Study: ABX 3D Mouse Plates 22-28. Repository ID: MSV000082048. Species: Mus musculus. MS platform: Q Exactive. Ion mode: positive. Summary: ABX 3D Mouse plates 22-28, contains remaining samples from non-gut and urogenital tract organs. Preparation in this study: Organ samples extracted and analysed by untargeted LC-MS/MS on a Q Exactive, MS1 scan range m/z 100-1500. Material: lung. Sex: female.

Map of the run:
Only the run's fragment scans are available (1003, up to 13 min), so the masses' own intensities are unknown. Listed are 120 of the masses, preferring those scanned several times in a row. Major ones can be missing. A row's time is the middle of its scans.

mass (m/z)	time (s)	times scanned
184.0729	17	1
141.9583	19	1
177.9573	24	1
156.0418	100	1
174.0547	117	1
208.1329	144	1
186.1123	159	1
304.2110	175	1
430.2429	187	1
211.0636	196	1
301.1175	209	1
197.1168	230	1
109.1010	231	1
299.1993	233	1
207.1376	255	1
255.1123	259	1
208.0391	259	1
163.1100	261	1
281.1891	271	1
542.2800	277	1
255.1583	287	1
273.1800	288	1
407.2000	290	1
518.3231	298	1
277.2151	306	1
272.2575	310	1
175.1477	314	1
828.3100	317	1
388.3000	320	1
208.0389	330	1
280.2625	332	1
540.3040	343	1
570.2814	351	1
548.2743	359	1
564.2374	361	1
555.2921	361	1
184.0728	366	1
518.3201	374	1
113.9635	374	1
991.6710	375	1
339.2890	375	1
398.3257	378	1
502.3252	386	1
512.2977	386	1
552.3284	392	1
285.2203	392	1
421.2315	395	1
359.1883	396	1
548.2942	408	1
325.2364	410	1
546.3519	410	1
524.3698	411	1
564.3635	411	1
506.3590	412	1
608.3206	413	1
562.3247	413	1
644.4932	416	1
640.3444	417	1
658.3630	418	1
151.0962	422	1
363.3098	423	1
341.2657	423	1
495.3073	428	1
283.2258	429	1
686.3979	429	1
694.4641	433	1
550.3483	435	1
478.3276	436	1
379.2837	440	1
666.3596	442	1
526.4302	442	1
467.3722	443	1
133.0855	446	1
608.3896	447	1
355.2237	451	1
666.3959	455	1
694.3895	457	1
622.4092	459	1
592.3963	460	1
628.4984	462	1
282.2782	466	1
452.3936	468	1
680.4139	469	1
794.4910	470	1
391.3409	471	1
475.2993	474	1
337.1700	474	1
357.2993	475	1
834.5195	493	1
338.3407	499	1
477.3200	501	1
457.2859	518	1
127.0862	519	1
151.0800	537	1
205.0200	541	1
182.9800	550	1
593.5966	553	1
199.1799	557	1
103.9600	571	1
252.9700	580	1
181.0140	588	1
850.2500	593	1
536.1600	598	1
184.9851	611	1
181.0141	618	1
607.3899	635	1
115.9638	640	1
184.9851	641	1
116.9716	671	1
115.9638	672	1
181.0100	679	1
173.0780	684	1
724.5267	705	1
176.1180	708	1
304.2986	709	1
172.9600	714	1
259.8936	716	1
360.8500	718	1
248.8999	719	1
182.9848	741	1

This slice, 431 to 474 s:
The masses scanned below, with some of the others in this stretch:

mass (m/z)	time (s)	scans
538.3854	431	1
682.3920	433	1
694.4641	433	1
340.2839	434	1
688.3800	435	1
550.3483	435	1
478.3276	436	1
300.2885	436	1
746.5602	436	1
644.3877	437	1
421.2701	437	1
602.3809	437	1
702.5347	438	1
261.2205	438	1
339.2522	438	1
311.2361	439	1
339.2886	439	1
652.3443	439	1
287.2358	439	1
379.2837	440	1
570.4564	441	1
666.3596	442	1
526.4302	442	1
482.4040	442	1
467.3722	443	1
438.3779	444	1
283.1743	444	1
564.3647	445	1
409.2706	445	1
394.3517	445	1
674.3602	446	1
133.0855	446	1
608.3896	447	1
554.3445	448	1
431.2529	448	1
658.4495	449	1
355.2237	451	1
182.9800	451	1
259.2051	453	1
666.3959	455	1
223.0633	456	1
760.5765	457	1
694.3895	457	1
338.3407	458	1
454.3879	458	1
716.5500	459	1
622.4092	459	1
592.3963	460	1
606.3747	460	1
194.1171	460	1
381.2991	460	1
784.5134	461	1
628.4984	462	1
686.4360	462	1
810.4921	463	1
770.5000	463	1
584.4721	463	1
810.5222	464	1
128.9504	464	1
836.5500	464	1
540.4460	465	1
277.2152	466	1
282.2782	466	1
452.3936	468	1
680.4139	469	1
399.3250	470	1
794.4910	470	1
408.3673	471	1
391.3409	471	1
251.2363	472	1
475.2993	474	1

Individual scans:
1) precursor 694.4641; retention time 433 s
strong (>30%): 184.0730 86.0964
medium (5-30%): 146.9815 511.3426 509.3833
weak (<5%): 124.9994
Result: Likely the lipid PC 27:1;O2 (C35H69NO10P, [M]+). Estimated probability 0.89.
Peak formulas, by exact mass:
  86.0964 = C5H12N+
  124.9994 = C2H6O4P+
  184.0730 = C5H15NO4P+
  509.3833 = C30H53O6+

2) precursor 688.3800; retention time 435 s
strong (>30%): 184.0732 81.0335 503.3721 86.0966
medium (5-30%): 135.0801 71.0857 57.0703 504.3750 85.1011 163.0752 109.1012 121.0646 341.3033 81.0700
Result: Low-mass fragments fit 135.0801 C9H11O+, 121.0646 C8H9O+, 109.1012 C8H13+, 86.0966 C5H12N+, 85.1011 C6H13+, 81.0700 C6H9+, 81.0335 C5H5O+, 71.0857 C5H11+, 57.0703 C4H9+. Ranked ion formulas (unconfirmed): C39H55NNaO8+ 0.08. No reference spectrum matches.

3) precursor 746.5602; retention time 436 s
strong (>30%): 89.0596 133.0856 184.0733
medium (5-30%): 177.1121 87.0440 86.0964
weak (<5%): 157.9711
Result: Low-mass fragments fit 133.0856 C6H13O3+, 89.0596 C4H9O2+, 87.0440 C4H7O2+, 86.0964 C5H12N+. Formula: undetermined. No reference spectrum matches.

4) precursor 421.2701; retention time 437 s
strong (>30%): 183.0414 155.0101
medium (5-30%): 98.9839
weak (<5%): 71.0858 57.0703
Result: Ion formula probably C21H42O6P+. Estimated probability 0.58.
Peak formulas, by exact mass:
  71.0858 = C5H11+
  98.9839 = H4O4P+
  155.0101 = C3H8O5P+
  183.0414 = C5H12O5P+

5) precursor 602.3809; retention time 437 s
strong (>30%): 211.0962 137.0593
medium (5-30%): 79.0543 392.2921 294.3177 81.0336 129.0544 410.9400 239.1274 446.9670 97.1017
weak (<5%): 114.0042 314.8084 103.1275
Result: Likely the lipid PE 26:3 (C31H56NO8P, [M+H]+). Estimated probability 0.85.
Peak formulas, by exact mass:
  79.0543 = C6H7+
  81.0336 = C5H5O+
  97.1017 = C7H13+
  129.0544 = C6H9O3+
  137.0593 = C8H9O2+
  211.0962 = C11H15O4+
  239.1274 = C13H19O4+
  392.2921 = C20H43NO4P+

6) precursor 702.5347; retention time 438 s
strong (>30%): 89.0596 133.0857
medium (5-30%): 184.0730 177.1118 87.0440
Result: Ion C35H76NO12+, likely [M+NH4]+ of C35H72O12; structure open. Estimated probability 0.84. Class: Organooxygen compounds.
Chance of each structure for C35H72O12 [M+NH4]+:
  CCCCCCCCCCCCCOCCOCCOCCOCCOCCOCCOCCOCCOCCOCCOCCO: 0.46
  CC(C)CCCCCCCCCCOCCOCCOCCOCCOCCOCCOCCOCCOCCOCCOCCO: 0.04
  something else: 0.50
Peak formulas, by exact mass:
  87.0440 = C4H7O2+
  89.0596 = C4H9O2+
  133.0857 = C6H13O3+
  177.1118 = C8H17O4+

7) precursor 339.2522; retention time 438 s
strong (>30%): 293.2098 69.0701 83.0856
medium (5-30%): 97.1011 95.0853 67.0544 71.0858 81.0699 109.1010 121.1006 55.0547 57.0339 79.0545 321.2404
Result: A weak lead: FA 18:3;O2 ethyl ester, C20H34O4, [M+H]+. Estimated probability 0.56.
Peak formulas, by exact mass:
  55.0547 = C4H7+
  57.0339 = C3H5O+
  67.0544 = C5H7+
  69.0701 = C5H9+
  71.0858 = C5H11+
  79.0545 = C6H7+
  81.0699 = C6H9+
  83.0856 = C6H11+
  95.0853 = C7H11+
  97.1011 = C7H13+
  109.1010 = C8H13+
  121.1006 = C9H13+
  293.2098 = C18H29O3+ (C2H6O lost)

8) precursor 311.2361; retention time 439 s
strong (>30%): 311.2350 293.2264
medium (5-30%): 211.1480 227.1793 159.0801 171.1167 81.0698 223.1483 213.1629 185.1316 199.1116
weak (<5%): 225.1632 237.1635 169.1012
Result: A weak lead: FA 22:6, C22H32O2, [M+H-H2O]+. Estimated probability 0.52.
Peak formulas, by exact mass:
  81.0698 = C6H9+
  159.0801 = C11H11O+
  169.1012 = C13H13+
  171.1167 = C13H15+
  185.1316 = C14H17+
  199.1116 = C14H15O+
  211.1480 = C16H19+
  213.1629 = C16H21+ (C6H10O lost)
  223.1483 = C17H19+ (C5H12O lost)
  225.1632 = C17H21+ (C5H10O lost)
  227.1793 = C17H23+ (C5H8O lost)
  237.1635 = C18H21+ (C4H10O lost)
  293.2264 = C22H29+ (H2O lost)
  311.2350 = precursor

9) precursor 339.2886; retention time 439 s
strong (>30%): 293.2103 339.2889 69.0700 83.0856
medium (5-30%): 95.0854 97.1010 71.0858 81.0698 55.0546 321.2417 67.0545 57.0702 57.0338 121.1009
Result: The ion is C21H39O3+. Estimated probability 0.92.
Peak formulas, by exact mass:
  55.0546 = C4H7+
  57.0338 = C3H5O+
  57.0702 = C4H9+
  67.0545 = C5H7+
  69.0700 = C5H9+
  71.0858 = C5H11+
  81.0698 = C6H9+
  83.0856 = C6H11+
  95.0854 = C7H11+
  97.1010 = C7H13+
  121.1009 = C9H13+
  339.2889 = precursor

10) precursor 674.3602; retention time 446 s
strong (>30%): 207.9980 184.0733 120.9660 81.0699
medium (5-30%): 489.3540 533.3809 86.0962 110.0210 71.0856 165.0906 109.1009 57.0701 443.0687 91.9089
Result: A weak lead: PS 25:1;O, C31H58NO11P, [M+Na]+. Another ion of the same compound would help confirm this. Estimated probability 0.62.
Peak formulas, by exact mass:
  57.0701 = C4H9+
  71.0856 = C5H11+
  81.0699 = C6H9+
  86.0962 = C5H12N+
  109.1009 = C8H13+
  110.0210 = C3H5NNaO2+
  165.0906 = C10H13O2+
  207.9980 = C3H8NNaO6P+
  489.3540 = C28H50NaO5+
  533.3809 = C30H54NaO6+

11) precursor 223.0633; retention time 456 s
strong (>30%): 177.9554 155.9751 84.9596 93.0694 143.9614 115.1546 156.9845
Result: Likely inorganic or metal-containing ion. This scan alone may not settle the call. Estimated probability 0.78.

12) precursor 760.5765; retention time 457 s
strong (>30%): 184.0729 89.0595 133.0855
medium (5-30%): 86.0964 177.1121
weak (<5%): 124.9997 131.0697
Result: Low-mass fragments fit 133.0855 C6H13O3+, 89.0595 C4H9O2+, 86.0964 C5H12N+. Formula: undetermined. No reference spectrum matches.

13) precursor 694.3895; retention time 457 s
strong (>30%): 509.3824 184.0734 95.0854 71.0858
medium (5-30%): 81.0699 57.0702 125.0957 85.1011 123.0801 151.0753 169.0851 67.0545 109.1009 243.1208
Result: Low-mass fragments fit 151.0753 C9H11O2+, 125.0957 C8H13O+, 123.0801 C8H11O+, 109.1009 C8H13+, 95.0854 C7H11+, 85.1011 C6H13+, 81.0699 C6H9+, 71.0858 C5H11+, 67.0545 C5H7+, 57.0702 C4H9+. Formula: undetermined. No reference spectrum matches.

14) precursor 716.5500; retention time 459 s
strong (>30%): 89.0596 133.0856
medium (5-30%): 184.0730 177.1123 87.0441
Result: Ion C36H78NO12+, likely [M+NH4]+ of C36H74O12; structure open. Estimated probability 0.75.
Chance of each structure for C36H74O12 [M+NH4]+:
  CCCCCCCCCCCCCCOCCOCCOCCOCCOCCOCCOCCOCCOCCOCCOCCO: 0.46
  something else: 0.54
Peak formulas, by exact mass:
  87.0441 = C4H7O2+
  89.0596 = C4H9O2+
  133.0856 = C6H13O3+
  177.1123 = C8H17O4+

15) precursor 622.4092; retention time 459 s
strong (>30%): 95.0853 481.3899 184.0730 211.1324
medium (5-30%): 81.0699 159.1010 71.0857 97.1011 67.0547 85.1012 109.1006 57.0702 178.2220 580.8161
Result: Ranked ion formulas (unconfirmed): C38H56NO6+ 0.74. If C38H56NO6+: peaks explained: 211.1324 C12H19O3+, 159.1010 C8H15O3+, 109.1006 C8H13+, 97.1011 C7H13+, 95.0853 C7H11+, 85.1012 C6H13+, 81.0699 C6H9+, 71.0857 C5H11+, 67.0547 C5H7+, 57.0702 C4H9+. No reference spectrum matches.

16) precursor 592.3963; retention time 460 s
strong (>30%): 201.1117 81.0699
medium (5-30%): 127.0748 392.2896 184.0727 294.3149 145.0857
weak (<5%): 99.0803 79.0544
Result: Ion C30H59NO8P+, likely [M+H]+ of C30H58NO8P; structure open. Estimated probability 0.71.
Peak formulas, by exact mass:
  81.0699 = C6H9+
  99.0803 = C6H11O+
  127.0748 = C7H11O2+
  145.0857 = C7H13O3+
  184.0727 = C5H15NO4P+
  201.1117 = C10H17O4+
  294.3149 = C20H40N+

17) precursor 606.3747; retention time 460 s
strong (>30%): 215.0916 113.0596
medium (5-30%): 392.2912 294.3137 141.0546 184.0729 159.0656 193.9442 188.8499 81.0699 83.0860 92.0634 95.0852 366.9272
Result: A weak lead: LPS 24:2, C30H56NO9P, [M+H]+. This scan alone may not settle the call. Estimated probability 0.62.
Peak formulas, by exact mass:
  81.0699 = C6H9+
  83.0860 = C6H11+
  95.0852 = C7H11+
  113.0596 = C6H9O2+
  141.0546 = C7H9O3+
  159.0656 = C7H11O4+
  184.0729 = C5H15NO4P+
  215.0916 = C10H15O5+
  392.2912 = C20H43NO4P+

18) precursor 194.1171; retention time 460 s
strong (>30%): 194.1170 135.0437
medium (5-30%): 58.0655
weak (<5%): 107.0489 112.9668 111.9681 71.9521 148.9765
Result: [M]+ of C11H16NO2; best candidate, uncertain: (4-carboxyphenyl)methyl-trimethylazanium, C[N+](C)(C)Cc1ccc(C(=O)O)cc1. Estimated probability 0.58.
Chance of each structure for C11H16NO2 [M]+:
  (4-carboxyphenyl)methyl-trimethylazanium, C[N+](C)(C)Cc1ccc(C(=O)O)cc1: 0.58
  (3-carboxyphenyl)methyl-trimethylazanium, C[N+](C)(C)Cc1cccc(C(=O)O)c1: 0.06
  something else: 0.36
Peak formulas, by exact mass:
  58.0655 = C3H8N+
  107.0489 = C7H7O+ (C4H9NO lost)
  135.0437 = C8H7O2+ (C3H9N lost)
  194.1170 = precursor

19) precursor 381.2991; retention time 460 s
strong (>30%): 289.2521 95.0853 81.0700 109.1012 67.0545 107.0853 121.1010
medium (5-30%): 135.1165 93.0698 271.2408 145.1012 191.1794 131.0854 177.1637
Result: Ion C23H41O4+, likely [M+H]+ of C23H40O4; structure open. Estimated probability 0.97.
Peak formulas, by exact mass:
  67.0545 = C5H7+
  81.0700 = C6H9+
  93.0698 = C7H9+
  95.0853 = C7H11+
  107.0853 = C8H11+
  109.1012 = C8H13+
  121.1010 = C9H13+
  131.0854 = C10H11+
  135.1165 = C10H15+
  145.1012 = C11H13+
  177.1637 = C13H21+
  191.1794 = C14H23+
  271.2408 = C20H31+
  289.2521 = C20H33O+ (C3H8O3 lost)

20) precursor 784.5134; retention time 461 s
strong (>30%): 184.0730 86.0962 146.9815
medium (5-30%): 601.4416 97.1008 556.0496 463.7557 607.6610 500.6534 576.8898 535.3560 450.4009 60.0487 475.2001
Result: A weak lead: PC 34:5;O2, C42H74NO10P, [M+H]+. This scan alone may not settle the call. Estimated probability 0.55.
Peak formulas, by exact mass:
  86.0962 = C5H12N+
  97.1008 = C7H13+
  184.0730 = C5H15NO4P+
  601.4416 = C30H66O9P+

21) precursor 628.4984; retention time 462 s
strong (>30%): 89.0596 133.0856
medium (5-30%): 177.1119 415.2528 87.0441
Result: [M+NH4]+ of C32H66O10; a weak lead is CCCCCCCCCCCCCCOCCOCCOCCOCCOCCOCCOCCOCCOCCO or something close to it. Estimated probability 0.66.
Peak formulas, by exact mass:
  87.0441 = C4H7O2+
  89.0596 = C4H9O2+
  133.0856 = C6H13O3+
  177.1119 = C8H17O4+
  415.2528 = C18H39O10+

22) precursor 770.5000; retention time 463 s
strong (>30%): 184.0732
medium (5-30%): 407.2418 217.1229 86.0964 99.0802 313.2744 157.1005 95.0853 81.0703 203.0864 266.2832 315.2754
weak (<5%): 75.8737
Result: Low-mass fragments fit 157.1005 C12H13+, 99.0802 C6H11O+, 95.0853 C7H11+, 86.0964 C5H12N+, 81.0703 C6H9+. Formula: undetermined. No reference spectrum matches.

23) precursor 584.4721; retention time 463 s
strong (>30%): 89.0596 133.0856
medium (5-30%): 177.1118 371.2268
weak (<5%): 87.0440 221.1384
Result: [M+NH4]+ of C30H62O9; a weak lead is CCCCCCCCCCCCCCOCCOCCOCCOCCOCCOCCOCCOCCO or something close to it. Estimated probability 0.60.
Peak formulas, by exact mass:
  89.0596 = C4H9O2+
  133.0856 = C6H13O3+
  177.1118 = C8H17O4+
  371.2268 = C16H35O9+

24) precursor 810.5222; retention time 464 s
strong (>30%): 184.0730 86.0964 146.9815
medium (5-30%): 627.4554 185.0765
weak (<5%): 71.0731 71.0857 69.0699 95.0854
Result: Ion C44H77NO10P+, likely [M+H]+ of C44H76NO10P; structure open. Estimated probability 0.88.
Chance of each structure:
  CCCCCCCCCCCCCCCC(=O)OCC(COP(=O)([O-])OCC[N+](C)(C)C)OC(=O)CCCC=CCC1C=CC(=O)C1=CC1OC1CCCCC as [M+H]+: 0.04
  CCCCCC=CC=CC(=O)CCCCCCCC(=O)OC(COC(=O)CCCCCCCCc1oc(CCC)c(C)c1C)COP(=O)(O)OCC[N+](C)(C)C as [M+H]+: 0.03
  CCC=CCC(O)C=CC=CCCCCCCCC(=O)OC(COC(=O)CCCCCCCCc1oc(CCC)c(C)c1C)COP(=O)(O)OCC[N+](C)(C)C as [M+H]+: 0.03
  CCC=CCC(O)C=CC=CCCCCCCCC(=O)OCC(COP(=O)(O)OCC[N+](C)(C)C)OC(=O)CCCCCCCCc1oc(CCC)c(C)c1C as [M+H]+: 0.03
  something else: 0.87
Peak formulas, by exact mass:
  86.0964 = C5H12N+
  184.0730 = C5H15NO4P+

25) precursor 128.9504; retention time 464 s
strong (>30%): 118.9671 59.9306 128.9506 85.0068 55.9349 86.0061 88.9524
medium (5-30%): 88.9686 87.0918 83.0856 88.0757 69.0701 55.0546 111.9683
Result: Likely inorganic or metal-containing ion. Estimated probability 0.80.

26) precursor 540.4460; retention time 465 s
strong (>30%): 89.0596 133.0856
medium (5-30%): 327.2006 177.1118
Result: [M+NH4]+ of C28H58O8; a weak lead is CCCCCCCCCCCCCCOCCOCCOCCOCCOCCOCCOCCO or something close to it. Estimated probability 0.61.
Peak formulas, by exact mass:
  327.2006 = C14H31O8+

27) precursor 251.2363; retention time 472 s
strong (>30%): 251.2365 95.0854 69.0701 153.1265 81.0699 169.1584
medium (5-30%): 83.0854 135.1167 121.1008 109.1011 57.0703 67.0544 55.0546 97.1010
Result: Ion C17H31O+, likely [M+H]+ of C17H30O; structure open. Estimated probability 0.83.
Chance of each structure for C17H30O [M+H]+:
  CCCCCCCCC(=O)C=CC1CCCCC1 (in silico): 0.11
  something else: 0.89
Peak formulas, by exact mass:
  55.0546 = C4H7+
  57.0703 = C4H9+
  67.0544 = C5H7+
  69.0701 = C5H9+
  81.0699 = C6H9+
  83.0854 = C6H11+
  95.0854 = C7H11+
  97.1010 = C7H13+
  109.1011 = C8H13+
  121.1008 = C9H13+
  135.1167 = C10H15+
  153.1265 = C10H17O+ (C7H14 lost)
  169.1584 = C11H21O+ (C6H10 lost)
  251.2365 = precursor

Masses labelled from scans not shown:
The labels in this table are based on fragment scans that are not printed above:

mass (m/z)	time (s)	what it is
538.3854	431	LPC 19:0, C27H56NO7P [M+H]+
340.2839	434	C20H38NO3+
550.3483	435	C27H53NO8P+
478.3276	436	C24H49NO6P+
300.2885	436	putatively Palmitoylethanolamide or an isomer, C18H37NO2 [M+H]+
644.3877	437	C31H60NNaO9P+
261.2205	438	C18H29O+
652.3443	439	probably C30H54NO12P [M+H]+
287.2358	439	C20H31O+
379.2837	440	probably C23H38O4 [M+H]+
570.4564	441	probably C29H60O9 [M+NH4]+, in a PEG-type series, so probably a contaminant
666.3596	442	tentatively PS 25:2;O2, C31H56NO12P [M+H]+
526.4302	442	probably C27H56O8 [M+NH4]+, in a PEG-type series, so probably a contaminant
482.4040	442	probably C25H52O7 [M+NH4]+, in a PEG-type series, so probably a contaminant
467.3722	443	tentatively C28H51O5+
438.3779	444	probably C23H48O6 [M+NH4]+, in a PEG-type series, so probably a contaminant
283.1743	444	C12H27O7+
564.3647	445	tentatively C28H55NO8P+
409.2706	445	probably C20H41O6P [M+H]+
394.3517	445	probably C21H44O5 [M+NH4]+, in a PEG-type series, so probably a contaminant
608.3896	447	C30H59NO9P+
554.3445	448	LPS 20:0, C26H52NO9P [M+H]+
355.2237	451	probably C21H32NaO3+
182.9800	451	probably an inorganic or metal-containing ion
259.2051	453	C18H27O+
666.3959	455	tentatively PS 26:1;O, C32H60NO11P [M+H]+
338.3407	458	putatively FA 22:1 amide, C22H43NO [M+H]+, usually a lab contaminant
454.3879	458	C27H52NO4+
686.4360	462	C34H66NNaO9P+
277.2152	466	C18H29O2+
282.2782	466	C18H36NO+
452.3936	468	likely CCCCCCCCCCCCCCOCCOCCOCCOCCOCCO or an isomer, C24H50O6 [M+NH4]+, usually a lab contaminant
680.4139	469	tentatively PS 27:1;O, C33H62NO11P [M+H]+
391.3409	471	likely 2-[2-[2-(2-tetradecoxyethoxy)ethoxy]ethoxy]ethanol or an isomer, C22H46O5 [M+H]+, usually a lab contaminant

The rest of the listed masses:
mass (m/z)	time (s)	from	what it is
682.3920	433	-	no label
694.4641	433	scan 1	likely PC 27:1;O2, C35H69NO10P [M]+
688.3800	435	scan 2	no label
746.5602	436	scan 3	no label
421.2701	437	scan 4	tentatively C21H42O6P+
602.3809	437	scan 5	likely PE 26:3, C31H56NO8P [M+H]+
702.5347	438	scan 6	probably C35H72O12 [M+NH4]+
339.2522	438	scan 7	tentatively FA 18:3;O2 ethyl ester, C20H34O4 [M+H]+
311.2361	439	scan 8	tentatively FA 22:6, C22H32O2 [M+H-H2O]+
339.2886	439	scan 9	C21H39O3+
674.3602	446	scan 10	tentatively PS 25:1;O, C31H58NO11P [M+Na]+
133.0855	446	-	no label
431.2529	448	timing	probably [M+Na]+ of the molecule that gives 409.2706 (C20H41O6P)
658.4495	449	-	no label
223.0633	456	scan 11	probably an inorganic or metal-containing ion
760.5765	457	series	probably a PEG-type polymer or detergent, in a series 44.026 Da apart in neutral mass
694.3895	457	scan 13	no label
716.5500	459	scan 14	probably C36H74O12 [M+NH4]+, in a PEG-type series, so probably a contaminant
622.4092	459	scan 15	no label
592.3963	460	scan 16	probably C30H58NO8P [M+H]+
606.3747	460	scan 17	tentatively LPS 24:2, C30H56NO9P [M+H]+
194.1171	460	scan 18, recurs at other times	tentatively (4-carboxyphenyl)methyl-trimethylazanium, C11H16NO2 [M]+, usually a lab contaminant (perhaps background, or a peak's tail)
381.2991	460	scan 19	probably C23H40O4 [M+H]+
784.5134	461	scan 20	tentatively PC 34:5;O2, C42H74NO10P [M+H]+
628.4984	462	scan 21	tentatively CCCCCCCCCCCCCCOCCOCCOCCOCCOCCOCCOCCOCCOCCO or an isomer, C32H66O10 [M+NH4]+, usually a lab contaminant
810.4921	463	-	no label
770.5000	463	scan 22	no label
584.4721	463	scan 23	tentatively CCCCCCCCCCCCCCOCCOCCOCCOCCOCCOCCOCCOCCO or an isomer, C30H62O9 [M+NH4]+, usually a lab contaminant
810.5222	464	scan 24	probably C44H76NO10P [M+H]+
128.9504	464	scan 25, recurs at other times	probably an inorganic or metal-containing ion (perhaps background, or a peak's tail)
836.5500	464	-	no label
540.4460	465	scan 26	tentatively CCCCCCCCCCCCCCOCCOCCOCCOCCOCCOCCOCCO or an isomer, C28H58O8 [M+NH4]+, usually a lab contaminant
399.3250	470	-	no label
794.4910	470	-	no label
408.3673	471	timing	probably [M+NH4]+ of the molecule that gives 391.3409 (C22H46O5), usually a lab contaminant
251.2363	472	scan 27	probably C17H30O [M+H]+
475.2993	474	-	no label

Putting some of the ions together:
- At 445 s, 2 masses probably come from one molecule, C20H41O6P: 409.2706 [M+H]+ and 431.2529 [M+Na]+.
- At 471 s, 2 masses probably come from one molecule, likely 2-[2-[2-(2-tetradecoxyethoxy)ethoxy]ethoxy]ethanol or an isomer (C22H46O5), usually a lab contaminant: 391.3409 [M+H]+ and 408.3673 [M+NH4]+.